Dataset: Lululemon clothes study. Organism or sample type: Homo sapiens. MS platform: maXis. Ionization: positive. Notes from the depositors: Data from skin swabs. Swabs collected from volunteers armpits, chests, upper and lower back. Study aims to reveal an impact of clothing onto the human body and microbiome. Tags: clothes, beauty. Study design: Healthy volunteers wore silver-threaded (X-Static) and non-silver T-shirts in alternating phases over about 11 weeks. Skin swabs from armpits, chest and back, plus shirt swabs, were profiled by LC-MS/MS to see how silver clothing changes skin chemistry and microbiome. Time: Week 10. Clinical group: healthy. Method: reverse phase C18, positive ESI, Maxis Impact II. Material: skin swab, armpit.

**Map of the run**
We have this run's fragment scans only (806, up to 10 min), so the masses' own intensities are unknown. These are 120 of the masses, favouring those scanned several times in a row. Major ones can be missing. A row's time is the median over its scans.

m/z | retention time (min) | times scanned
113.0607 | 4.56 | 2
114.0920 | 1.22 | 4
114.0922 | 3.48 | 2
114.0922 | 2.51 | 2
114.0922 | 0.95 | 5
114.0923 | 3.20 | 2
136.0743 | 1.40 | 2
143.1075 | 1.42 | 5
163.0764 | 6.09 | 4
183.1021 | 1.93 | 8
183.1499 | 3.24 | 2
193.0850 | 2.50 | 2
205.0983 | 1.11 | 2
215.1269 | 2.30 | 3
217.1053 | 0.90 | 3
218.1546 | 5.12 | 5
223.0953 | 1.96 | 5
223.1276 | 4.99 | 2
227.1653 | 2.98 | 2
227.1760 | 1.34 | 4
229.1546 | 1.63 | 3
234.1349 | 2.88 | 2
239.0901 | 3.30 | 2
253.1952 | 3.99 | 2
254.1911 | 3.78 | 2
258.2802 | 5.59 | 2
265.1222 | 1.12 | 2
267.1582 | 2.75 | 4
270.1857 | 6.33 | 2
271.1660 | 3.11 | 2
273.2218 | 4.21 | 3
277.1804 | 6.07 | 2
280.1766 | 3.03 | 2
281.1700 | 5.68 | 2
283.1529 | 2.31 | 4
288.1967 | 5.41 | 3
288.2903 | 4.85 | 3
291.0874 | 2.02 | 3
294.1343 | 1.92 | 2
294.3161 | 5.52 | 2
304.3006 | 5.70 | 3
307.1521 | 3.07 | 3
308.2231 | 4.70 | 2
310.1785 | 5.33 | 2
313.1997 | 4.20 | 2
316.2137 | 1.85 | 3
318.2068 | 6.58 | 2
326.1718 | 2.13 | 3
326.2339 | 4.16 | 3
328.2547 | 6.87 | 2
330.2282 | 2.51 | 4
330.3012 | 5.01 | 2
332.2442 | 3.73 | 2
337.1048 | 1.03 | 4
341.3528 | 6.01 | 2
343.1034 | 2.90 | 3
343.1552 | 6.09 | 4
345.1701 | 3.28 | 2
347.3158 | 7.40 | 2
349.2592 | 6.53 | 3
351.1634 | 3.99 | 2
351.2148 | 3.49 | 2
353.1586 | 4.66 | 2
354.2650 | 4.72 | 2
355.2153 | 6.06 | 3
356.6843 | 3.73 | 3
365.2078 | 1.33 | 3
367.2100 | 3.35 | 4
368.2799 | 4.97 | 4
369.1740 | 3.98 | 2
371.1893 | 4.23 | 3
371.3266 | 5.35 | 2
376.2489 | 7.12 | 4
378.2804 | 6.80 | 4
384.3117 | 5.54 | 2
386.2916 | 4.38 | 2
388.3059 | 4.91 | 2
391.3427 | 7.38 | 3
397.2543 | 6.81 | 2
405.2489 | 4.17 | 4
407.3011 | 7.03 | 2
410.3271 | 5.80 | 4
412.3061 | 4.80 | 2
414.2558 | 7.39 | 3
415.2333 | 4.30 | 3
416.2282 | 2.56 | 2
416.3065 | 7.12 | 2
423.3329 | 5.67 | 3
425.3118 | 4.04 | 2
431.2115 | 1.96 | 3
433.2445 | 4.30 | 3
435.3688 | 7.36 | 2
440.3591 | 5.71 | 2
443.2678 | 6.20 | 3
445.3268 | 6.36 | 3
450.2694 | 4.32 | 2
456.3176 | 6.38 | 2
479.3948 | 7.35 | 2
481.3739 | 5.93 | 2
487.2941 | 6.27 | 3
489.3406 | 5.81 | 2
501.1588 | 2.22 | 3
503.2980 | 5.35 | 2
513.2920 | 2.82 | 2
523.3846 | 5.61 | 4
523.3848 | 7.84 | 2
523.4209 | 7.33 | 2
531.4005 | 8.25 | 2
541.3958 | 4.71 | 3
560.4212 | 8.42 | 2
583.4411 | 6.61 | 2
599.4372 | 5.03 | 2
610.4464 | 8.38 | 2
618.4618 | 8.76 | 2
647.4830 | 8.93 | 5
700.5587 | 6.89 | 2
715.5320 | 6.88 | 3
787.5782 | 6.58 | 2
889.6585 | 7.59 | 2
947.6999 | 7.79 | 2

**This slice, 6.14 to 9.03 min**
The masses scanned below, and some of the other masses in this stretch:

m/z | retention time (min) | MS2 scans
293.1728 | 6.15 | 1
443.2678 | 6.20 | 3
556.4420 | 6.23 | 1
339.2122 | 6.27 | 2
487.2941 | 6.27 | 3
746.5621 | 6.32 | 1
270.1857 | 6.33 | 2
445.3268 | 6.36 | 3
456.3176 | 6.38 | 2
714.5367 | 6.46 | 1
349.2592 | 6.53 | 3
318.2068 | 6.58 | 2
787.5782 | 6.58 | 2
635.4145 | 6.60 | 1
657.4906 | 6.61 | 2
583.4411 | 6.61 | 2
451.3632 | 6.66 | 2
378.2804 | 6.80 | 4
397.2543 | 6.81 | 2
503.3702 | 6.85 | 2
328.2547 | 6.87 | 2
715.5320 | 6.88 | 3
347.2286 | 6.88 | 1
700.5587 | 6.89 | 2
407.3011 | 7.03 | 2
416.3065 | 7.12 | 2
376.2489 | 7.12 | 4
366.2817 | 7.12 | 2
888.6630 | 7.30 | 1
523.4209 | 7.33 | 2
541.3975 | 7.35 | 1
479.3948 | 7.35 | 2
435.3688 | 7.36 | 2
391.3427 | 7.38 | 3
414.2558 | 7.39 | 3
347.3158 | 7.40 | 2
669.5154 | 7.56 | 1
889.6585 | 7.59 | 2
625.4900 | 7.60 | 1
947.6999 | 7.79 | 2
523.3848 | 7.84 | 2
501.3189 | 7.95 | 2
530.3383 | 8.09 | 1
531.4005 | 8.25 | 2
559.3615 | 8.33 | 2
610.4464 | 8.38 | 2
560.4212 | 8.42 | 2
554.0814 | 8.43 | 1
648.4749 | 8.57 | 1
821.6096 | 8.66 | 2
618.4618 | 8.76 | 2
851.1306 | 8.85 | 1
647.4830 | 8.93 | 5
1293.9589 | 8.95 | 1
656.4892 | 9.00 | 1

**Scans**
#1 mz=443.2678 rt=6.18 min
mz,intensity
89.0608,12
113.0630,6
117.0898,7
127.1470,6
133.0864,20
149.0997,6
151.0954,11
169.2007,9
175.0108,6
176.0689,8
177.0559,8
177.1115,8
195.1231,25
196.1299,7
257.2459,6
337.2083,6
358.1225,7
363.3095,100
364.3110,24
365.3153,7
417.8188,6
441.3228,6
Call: Likely CCCCCCCCCCCCOCCOCCOCCOCCOS(=O)(=O)O or a close isomer (C20H42O8S, [M+H]+). Estimated probability 0.71. Class: Organic sulfuric acids and derivatives. This scan alone may not settle the call.
Assigned peaks: m/z 363.3095 C20H43O5+; m/z 337.2083 C16H33O5S+; m/z 257.2459 C16H33O2+; m/z 195.1231 C8H19O5+; m/z 177.1115 C8H17O4+; m/z 177.0559 C10H9O3+; m/z 151.0954 C6H15O4+; m/z 149.0997 C7H17OS+; m/z 133.0864 C6H13O3+; m/z 127.1470 C9H19+; m/z 117.0898 C6H13O2+; m/z 89.0608 C4H9O2+

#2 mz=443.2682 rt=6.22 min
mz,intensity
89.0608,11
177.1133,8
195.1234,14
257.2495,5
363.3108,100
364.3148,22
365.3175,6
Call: Likely CCCCCCCCCCCCOCCOCCOCCOCCOS(=O)(=O)O or a close isomer (C20H42O8S, [M+H]+). Estimated probability 0.72. Class: Organic sulfuric acids and derivatives.
Assigned peaks: m/z 363.3108 C20H43O5+; m/z 257.2495 C16H33O2+; m/z 195.1234 C8H19O5+; m/z 177.1133 C8H17O4+; m/z 89.0608 C4H9O2+

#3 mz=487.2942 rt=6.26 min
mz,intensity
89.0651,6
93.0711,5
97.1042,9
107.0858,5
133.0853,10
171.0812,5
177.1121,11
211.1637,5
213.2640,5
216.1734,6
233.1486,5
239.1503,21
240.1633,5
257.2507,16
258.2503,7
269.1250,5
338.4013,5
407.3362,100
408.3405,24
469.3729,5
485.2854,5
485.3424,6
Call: Likely C12-alkyl-5-ethoxy-sulfate, CCCCCCCCCCCCOCCOCCOCCOCCOCCOS(=O)(=O)O or a close isomer (C22H46O9S, [M+H]+). Estimated probability 0.71. Class: Organic sulfuric acids and derivatives. This scan alone may not settle the call.
Assigned peaks: m/z 407.3362 C22H47O6+; m/z 269.1250 C10H21O8+; m/z 257.2507 C16H33O2+; m/z 239.1503 C10H23O6+; m/z 177.1121 C8H17O4+; m/z 171.0812 C12H11O+; m/z 133.0853 C6H13O3+; m/z 107.0858 C8H11+; m/z 93.0711 C7H9+

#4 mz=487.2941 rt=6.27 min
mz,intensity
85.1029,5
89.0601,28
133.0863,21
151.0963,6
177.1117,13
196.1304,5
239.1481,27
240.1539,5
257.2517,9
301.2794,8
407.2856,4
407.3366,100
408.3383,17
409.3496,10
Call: Likely C12-alkyl-5-ethoxy-sulfate, CCCCCCCCCCCCOCCOCCOCCOCCOCCOS(=O)(=O)O or a close isomer (C22H46O9S, [M+H]+). Estimated probability 0.72. Class: Organic sulfuric acids and derivatives.
Assigned peaks: m/z 407.3366 C22H47O6+; m/z 407.2856 C21H43O5S+; m/z 177.1117 C8H17O4+; m/z 151.0963 C6H15O4+; m/z 133.0863 C6H13O3+; m/z 89.0601 C4H9O2+; m/z 85.1029 C6H13+

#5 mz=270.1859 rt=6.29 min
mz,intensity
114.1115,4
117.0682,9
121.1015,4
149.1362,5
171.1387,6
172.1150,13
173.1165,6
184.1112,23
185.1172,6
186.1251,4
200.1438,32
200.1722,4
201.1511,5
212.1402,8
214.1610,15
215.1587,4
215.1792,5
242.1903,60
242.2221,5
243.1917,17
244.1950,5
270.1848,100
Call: Ion C18H24NO+, likely [M+H]+ of C18H23NO; structure open. Estimated probability 0.81.
Assigned peaks: m/z 270.1848 precursor; m/z 242.1903 C17H24N+; m/z 215.1792 C16H23+; m/z 214.1610 C15H20N+; m/z 200.1438 C14H18N+; m/z 184.1112 C13H14N+; m/z 121.1015 C9H13+; m/z 117.0682 C9H9+

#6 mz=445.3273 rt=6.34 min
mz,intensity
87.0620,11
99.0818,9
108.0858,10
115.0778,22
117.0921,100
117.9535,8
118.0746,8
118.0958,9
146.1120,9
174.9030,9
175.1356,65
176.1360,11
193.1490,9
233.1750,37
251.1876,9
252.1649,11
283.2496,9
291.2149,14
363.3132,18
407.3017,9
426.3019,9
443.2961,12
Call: No confident match or formula.

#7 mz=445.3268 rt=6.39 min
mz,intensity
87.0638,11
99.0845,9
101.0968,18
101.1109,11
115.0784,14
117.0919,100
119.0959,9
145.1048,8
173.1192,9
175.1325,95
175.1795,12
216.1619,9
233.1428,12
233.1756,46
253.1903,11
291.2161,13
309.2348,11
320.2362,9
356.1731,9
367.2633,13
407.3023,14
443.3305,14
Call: Tentative formulas, best first: C23H45N2O6+, score 0.14.

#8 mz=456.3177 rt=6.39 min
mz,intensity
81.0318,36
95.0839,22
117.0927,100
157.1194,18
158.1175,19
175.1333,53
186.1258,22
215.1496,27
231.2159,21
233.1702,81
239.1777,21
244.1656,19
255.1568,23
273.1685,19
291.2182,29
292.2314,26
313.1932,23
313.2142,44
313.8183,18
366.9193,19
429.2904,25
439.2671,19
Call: Fragments with one fitting formula: 117.0927 C6H13O2+.

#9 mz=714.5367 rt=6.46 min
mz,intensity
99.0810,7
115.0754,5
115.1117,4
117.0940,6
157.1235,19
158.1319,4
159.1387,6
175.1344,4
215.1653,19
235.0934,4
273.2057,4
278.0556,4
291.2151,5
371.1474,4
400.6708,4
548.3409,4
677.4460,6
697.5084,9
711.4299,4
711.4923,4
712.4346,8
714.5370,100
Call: Composition C36H76NO12+; not identified further. Another ion of the same compound would help confirm this. Estimated probability 0.97.
Assigned peaks: m/z 714.5370 precursor; m/z 697.5084 C36H73O12+; m/z 291.2151 C15H31O5+; m/z 273.2057 C15H29O4+; m/z 215.1653 C12H23O3+; m/z 175.1344 C9H19O3+; m/z 159.1387 C9H19O2+; m/z 157.1235 C9H17O2+; m/z 115.1117 C7H15O+; m/z 115.0754 C6H11O2+; m/z 99.0810 C6H11O+

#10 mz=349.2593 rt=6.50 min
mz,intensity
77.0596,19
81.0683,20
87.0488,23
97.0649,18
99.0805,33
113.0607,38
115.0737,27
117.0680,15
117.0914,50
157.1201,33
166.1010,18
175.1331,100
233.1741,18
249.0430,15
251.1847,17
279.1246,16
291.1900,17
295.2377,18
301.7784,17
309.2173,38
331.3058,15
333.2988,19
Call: Best ion formula, uncertain: C18H37O6+. This scan alone may not settle the call. Estimated probability 0.82.
Assigned peaks: m/z 251.1847 C12H27O5+; m/z 233.1741 C12H25O4+; m/z 175.1331 C9H19O3+; m/z 117.0914 C6H13O2+; m/z 115.0737 C6H11O2+; m/z 113.0607 C6H9O2+; m/z 99.0805 C6H11O+; m/z 97.0649 C6H9O+; m/z 81.0683 C6H9+; m/z 77.0596 C3H9O2+

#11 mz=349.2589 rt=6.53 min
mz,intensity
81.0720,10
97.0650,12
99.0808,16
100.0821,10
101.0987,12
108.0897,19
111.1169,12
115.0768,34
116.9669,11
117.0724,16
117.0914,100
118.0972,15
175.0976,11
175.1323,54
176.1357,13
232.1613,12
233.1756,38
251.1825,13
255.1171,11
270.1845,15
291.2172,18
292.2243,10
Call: Composition C18H37O6+; not identified further. Estimated probability 1.00.
Assigned peaks: m/z 291.2172 C15H31O5+; m/z 251.1825 C12H27O5+; m/z 233.1756 C12H25O4+; m/z 175.1323 C9H19O3+; m/z 175.0976 C8H15O4+; m/z 117.0914 C6H13O2+; m/z 115.0768 C6H11O2+; m/z 111.1169 C8H15+; m/z 99.0808 C6H11O+; m/z 97.0650 C6H9O+

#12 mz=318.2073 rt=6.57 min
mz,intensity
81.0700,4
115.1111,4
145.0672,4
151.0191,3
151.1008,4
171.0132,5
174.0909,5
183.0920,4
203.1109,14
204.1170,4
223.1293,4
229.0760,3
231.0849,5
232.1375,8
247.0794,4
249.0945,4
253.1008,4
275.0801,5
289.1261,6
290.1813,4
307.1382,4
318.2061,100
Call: Best ion formula, uncertain: C19H28NO3+. This scan alone may not settle the call.

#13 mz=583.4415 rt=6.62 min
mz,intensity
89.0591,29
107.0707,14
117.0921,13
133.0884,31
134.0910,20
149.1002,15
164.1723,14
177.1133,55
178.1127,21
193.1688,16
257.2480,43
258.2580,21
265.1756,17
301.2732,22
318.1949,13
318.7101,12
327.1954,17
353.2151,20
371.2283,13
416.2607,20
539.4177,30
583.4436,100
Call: [M+H]+ of C30H62O10; a weak lead is Polidocanol, CCCCCCCCCCCCOCCOCCOCCOCCOCCOCCOCCOCCOCCO or something close to it.

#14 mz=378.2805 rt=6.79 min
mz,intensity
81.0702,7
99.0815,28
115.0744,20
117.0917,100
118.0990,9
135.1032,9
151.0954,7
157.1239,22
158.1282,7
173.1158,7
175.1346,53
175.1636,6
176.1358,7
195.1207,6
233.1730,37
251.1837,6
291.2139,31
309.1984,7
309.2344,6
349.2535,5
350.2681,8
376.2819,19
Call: Fragments with one fitting formula: 118.0990 C4H12N3O+. Tentative formulas, best first: C19H40NO6+, score 0.23.

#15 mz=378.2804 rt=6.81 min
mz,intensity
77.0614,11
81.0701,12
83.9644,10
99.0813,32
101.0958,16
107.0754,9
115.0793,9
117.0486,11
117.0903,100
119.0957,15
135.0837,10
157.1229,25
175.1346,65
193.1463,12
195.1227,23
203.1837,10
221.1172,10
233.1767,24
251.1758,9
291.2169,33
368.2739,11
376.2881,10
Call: Fragments with one fitting formula: 77.0614 C3H9O2+. Tentative formulas, best first: C19H40NO6+, score 0.27.

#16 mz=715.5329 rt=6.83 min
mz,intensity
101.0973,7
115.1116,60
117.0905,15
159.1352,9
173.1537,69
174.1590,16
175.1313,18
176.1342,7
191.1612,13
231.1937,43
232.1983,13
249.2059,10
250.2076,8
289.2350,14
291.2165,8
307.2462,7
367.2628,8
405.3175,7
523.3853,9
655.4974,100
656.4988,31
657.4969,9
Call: Unassigned.

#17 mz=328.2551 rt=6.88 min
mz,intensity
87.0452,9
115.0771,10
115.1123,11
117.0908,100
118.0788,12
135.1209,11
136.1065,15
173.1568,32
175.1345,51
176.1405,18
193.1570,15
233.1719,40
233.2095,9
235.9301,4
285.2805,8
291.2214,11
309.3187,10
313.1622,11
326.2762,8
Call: Fragments with one fitting formula: 115.0771 C6H11O2+, 87.0452 C4H7O2+.

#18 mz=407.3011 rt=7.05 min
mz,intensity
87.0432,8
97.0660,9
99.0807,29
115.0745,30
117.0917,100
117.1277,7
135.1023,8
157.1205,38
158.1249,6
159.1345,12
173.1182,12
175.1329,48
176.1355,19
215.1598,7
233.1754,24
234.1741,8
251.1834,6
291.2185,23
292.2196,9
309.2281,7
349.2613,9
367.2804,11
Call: Composition C21H43O7+; not identified further. Estimated probability 0.99. Class: Organooxygen compounds.
Assigned peaks: m/z 349.2613 C18H37O6+; m/z 309.2281 C15H33O6+; m/z 291.2185 C15H31O5+; m/z 251.1834 C12H27O5+; m/z 233.1754 C12H25O4+; m/z 175.1329 C9H19O3+; m/z 173.1182 C9H17O3+; m/z 157.1205 C9H17O2+; m/z 135.1023 C6H15O3+; m/z 117.1277 C7H17O+; m/z 117.0917 C6H13O2+; m/z 115.0745 C6H11O2+; m/z 99.0807 C6H11O+; m/z 97.0660 C6H9O+; m/z 87.0432 C4H7O2+
Ranked candidates: PPG (7), CC(O)COC(C)COC(C)COC(C)COC(C)COC(C)COC(C)CO as [M+H-H2O]+ (7%); C=CCOCC(C)OCC(C)OCC(C)OCC(C)OCC(C)OCC(C)O as [M+H]+ (3%); not listed (90%)

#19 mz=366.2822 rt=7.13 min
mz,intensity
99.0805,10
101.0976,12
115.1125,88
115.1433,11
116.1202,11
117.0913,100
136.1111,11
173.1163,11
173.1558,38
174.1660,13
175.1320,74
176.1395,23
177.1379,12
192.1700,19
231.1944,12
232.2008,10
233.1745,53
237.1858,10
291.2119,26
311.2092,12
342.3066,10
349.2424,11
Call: Fragments with one fitting formula: 116.1202 C5H14N3+. Tentative formulas, best first: C18H40NO6+, score 0.13.

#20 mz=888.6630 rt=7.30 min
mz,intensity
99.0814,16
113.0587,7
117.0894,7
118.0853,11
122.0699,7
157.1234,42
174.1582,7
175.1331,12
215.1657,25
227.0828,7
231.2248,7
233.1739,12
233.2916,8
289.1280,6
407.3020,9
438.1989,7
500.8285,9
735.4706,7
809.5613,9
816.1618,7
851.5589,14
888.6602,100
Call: Fragments with one fitting formula: 174.1582 C8H20N3O+, 118.0853 C5H12NO2+.

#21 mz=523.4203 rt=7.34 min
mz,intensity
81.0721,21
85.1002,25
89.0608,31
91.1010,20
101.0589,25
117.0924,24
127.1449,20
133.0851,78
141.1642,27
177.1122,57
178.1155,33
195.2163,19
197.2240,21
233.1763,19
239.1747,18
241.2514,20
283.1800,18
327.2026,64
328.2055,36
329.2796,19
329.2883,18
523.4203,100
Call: Best ion formula, uncertain: C28H59O8+. Estimated probability 0.65. Class: Organooxygen compounds.
Assigned peaks: m/z 523.4203 precursor; m/z 327.2026 C14H31O8+; m/z 241.2514 C16H33O+; m/z 233.1763 C12H25O4+; m/z 141.1642 C10H21+; m/z 117.0924 C6H13O2+; m/z 101.0589 C5H9O2+; m/z 85.1002 C6H13+
Ranked candidates for C28H58O8 [M+H]+: CCCCCCCCCCCCCCOCCOCCOCCOCCOCCOCCOCCO (38%); CC(C)(C)OCCCCCCCCCCCCOCCOCCOCCOCCOCCOCCO (7%); not listed (55%)

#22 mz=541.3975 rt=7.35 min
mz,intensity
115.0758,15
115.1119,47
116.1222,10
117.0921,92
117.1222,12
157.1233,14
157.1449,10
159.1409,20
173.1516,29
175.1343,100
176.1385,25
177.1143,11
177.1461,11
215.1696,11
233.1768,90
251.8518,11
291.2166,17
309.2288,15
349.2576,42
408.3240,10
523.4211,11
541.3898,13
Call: [M+H]+ of C27H56O10, probably PPG (9), CC(O)COC(C)COC(C)COC(C)COC(C)COC(C)COC(C)COC(C)COC(C)CO. Estimated probability 0.83. Class: Organooxygen compounds.
Assigned peaks: m/z 541.3898 precursor; m/z 349.2576 C18H37O6+; m/z 309.2288 C15H33O6+; m/z 291.2166 C15H31O5+; m/z 233.1768 C12H25O4+; m/z 177.1143 C8H17O4+; m/z 175.1343 C9H19O3+; m/z 157.1233 C9H17O2+; m/z 117.0921 C6H13O2+; m/z 115.1119 C7H15O+; m/z 115.0758 C6H11O2+
Ranked candidates for C27H56O10 [M+H]+: PPG (9), CC(O)COC(C)COC(C)COC(C)COC(C)COC(C)COC(C)COC(C)COC(C)CO (83%); not listed (17%)

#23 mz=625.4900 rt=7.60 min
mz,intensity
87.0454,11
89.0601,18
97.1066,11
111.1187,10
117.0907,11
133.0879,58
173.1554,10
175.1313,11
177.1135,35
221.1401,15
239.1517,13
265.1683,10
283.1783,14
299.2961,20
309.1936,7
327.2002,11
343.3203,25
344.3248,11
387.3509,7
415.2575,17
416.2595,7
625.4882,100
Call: Ion C33H69O10+, likely [M+H]+ of C33H68O10; structure open. Estimated probability 0.93. Class: Organooxygen compounds.
Assigned peaks: m/z 625.4882 precursor; m/z 415.2575 C18H39O10+; m/z 387.3509 C23H47O4+; m/z 343.3203 C21H43O3+; m/z 327.2002 C14H31O8+; m/z 309.1936 C14H29O7+; m/z 299.2961 C19H39O2+; m/z 283.1783 C12H27O7+; m/z 239.1517 C10H23O6+; m/z 221.1401 C10H21O5+; m/z 177.1135 C8H17O4+; m/z 175.1313 C9H19O3+; m/z 173.1554 C10H21O2+; m/z 133.0879 C6H13O3+; m/z 117.0907 C6H13O2+; m/z 111.1187 C8H15+; m/z 89.0601 C4H9O2+; m/z 87.0454 C4H7O2+
Ranked candidates for C33H68O10 [M+H]+: CCCCCCCCCCCCCCCOCCOCCOCCOCCOCCOCCOCCOCCOCCO (34%); not listed (66%)

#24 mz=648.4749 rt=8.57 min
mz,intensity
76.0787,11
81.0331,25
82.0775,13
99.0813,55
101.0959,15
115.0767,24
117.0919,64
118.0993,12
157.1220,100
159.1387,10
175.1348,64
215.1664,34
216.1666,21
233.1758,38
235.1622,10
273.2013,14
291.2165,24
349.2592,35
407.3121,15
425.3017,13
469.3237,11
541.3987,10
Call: Fragments with one fitting formula: 118.0993 C4H12N3O+.

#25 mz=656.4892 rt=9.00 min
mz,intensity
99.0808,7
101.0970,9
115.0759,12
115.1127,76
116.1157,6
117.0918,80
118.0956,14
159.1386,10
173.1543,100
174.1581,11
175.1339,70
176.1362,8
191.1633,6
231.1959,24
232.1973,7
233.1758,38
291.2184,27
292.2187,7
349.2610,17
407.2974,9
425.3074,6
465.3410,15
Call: Ion C33H70NO11+, likely [M+NH4]+ of C33H66O11; structure open. Estimated probability 0.84.
Assigned peaks: m/z 465.3410 C24H49O8+; m/z 425.3074 C21H45O8+; m/z 407.2974 C21H43O7+; m/z 349.2610 C18H37O6+; m/z 291.2184 C15H31O5+; m/z 233.1758 C12H25O4+; m/z 231.1959 C13H27O3+; m/z 191.1633 C10H23O3+; m/z 175.1339 C9H19O3+; m/z 173.1543 C10H21O2+; m/z 159.1386 C9H19O2+; m/z 117.0918 C6H13O2+; m/z 115.1127 C7H15O+; m/z 115.0759 C6H11O2+; m/z 101.0970 C6H13O+; m/z 99.0808 C6H11O+

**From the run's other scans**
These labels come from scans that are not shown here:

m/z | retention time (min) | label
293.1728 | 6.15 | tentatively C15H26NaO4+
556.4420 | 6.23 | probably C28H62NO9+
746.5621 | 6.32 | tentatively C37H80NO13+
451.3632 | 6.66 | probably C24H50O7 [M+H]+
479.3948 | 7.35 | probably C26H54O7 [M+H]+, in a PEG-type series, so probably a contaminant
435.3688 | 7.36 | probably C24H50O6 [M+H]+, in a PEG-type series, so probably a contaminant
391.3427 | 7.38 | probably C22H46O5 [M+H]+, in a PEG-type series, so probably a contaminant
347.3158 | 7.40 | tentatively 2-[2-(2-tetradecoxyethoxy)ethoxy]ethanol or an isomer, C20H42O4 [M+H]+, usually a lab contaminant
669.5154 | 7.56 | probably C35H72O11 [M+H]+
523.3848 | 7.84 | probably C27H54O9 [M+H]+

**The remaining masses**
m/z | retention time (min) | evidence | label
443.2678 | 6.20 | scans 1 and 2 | likely CCCCCCCCCCCCOCCOCCOCCOCCOS(=O)(=O)O or an isomer, C20H42O8S [M+H]+, usually a lab contaminant
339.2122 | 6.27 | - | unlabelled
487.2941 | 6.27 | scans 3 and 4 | likely C12-alkyl-5-ethoxy-sulfate or an isomer, C22H46O9S [M+H]+, usually a lab contaminant
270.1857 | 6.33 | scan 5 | probably C18H23NO [M+H]+
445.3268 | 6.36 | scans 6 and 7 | unlabelled
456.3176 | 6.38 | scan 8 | unlabelled
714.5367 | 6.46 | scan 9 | probably C36H76NO12+
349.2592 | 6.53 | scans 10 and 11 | tentatively C18H37O6+
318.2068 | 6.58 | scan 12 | tentatively C19H28NO3+
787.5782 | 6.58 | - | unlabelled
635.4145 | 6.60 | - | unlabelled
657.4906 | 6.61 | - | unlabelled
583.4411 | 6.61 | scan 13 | tentatively Polidocanol or an isomer, C30H62O10 [M+H]+, usually a lab contaminant
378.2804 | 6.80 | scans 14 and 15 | unlabelled
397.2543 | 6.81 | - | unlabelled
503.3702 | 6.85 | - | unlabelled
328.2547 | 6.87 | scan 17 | unlabelled
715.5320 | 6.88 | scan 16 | unlabelled
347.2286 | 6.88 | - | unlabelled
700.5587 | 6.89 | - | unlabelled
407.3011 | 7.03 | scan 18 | C21H43O7+
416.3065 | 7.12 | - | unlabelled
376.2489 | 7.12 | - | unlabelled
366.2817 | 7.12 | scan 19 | unlabelled
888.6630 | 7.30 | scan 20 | unlabelled
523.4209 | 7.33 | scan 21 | tentatively C28H59O8+, in a PEG-type series, so probably a contaminant
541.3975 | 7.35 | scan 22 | likely PPG (9), C27H56O10 [M+H]+, usually a lab contaminant
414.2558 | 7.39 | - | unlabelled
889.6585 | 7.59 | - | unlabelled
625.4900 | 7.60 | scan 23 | probably C33H68O10 [M+H]+
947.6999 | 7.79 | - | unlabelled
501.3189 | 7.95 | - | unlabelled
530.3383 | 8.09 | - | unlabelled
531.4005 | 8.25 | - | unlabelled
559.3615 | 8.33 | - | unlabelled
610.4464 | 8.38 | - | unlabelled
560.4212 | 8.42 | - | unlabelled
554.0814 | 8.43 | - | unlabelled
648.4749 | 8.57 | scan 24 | unlabelled
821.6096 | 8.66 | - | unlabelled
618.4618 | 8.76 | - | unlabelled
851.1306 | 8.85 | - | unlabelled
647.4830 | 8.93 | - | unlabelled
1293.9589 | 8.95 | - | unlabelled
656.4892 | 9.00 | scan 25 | probably C33H66O11 [M+NH4]+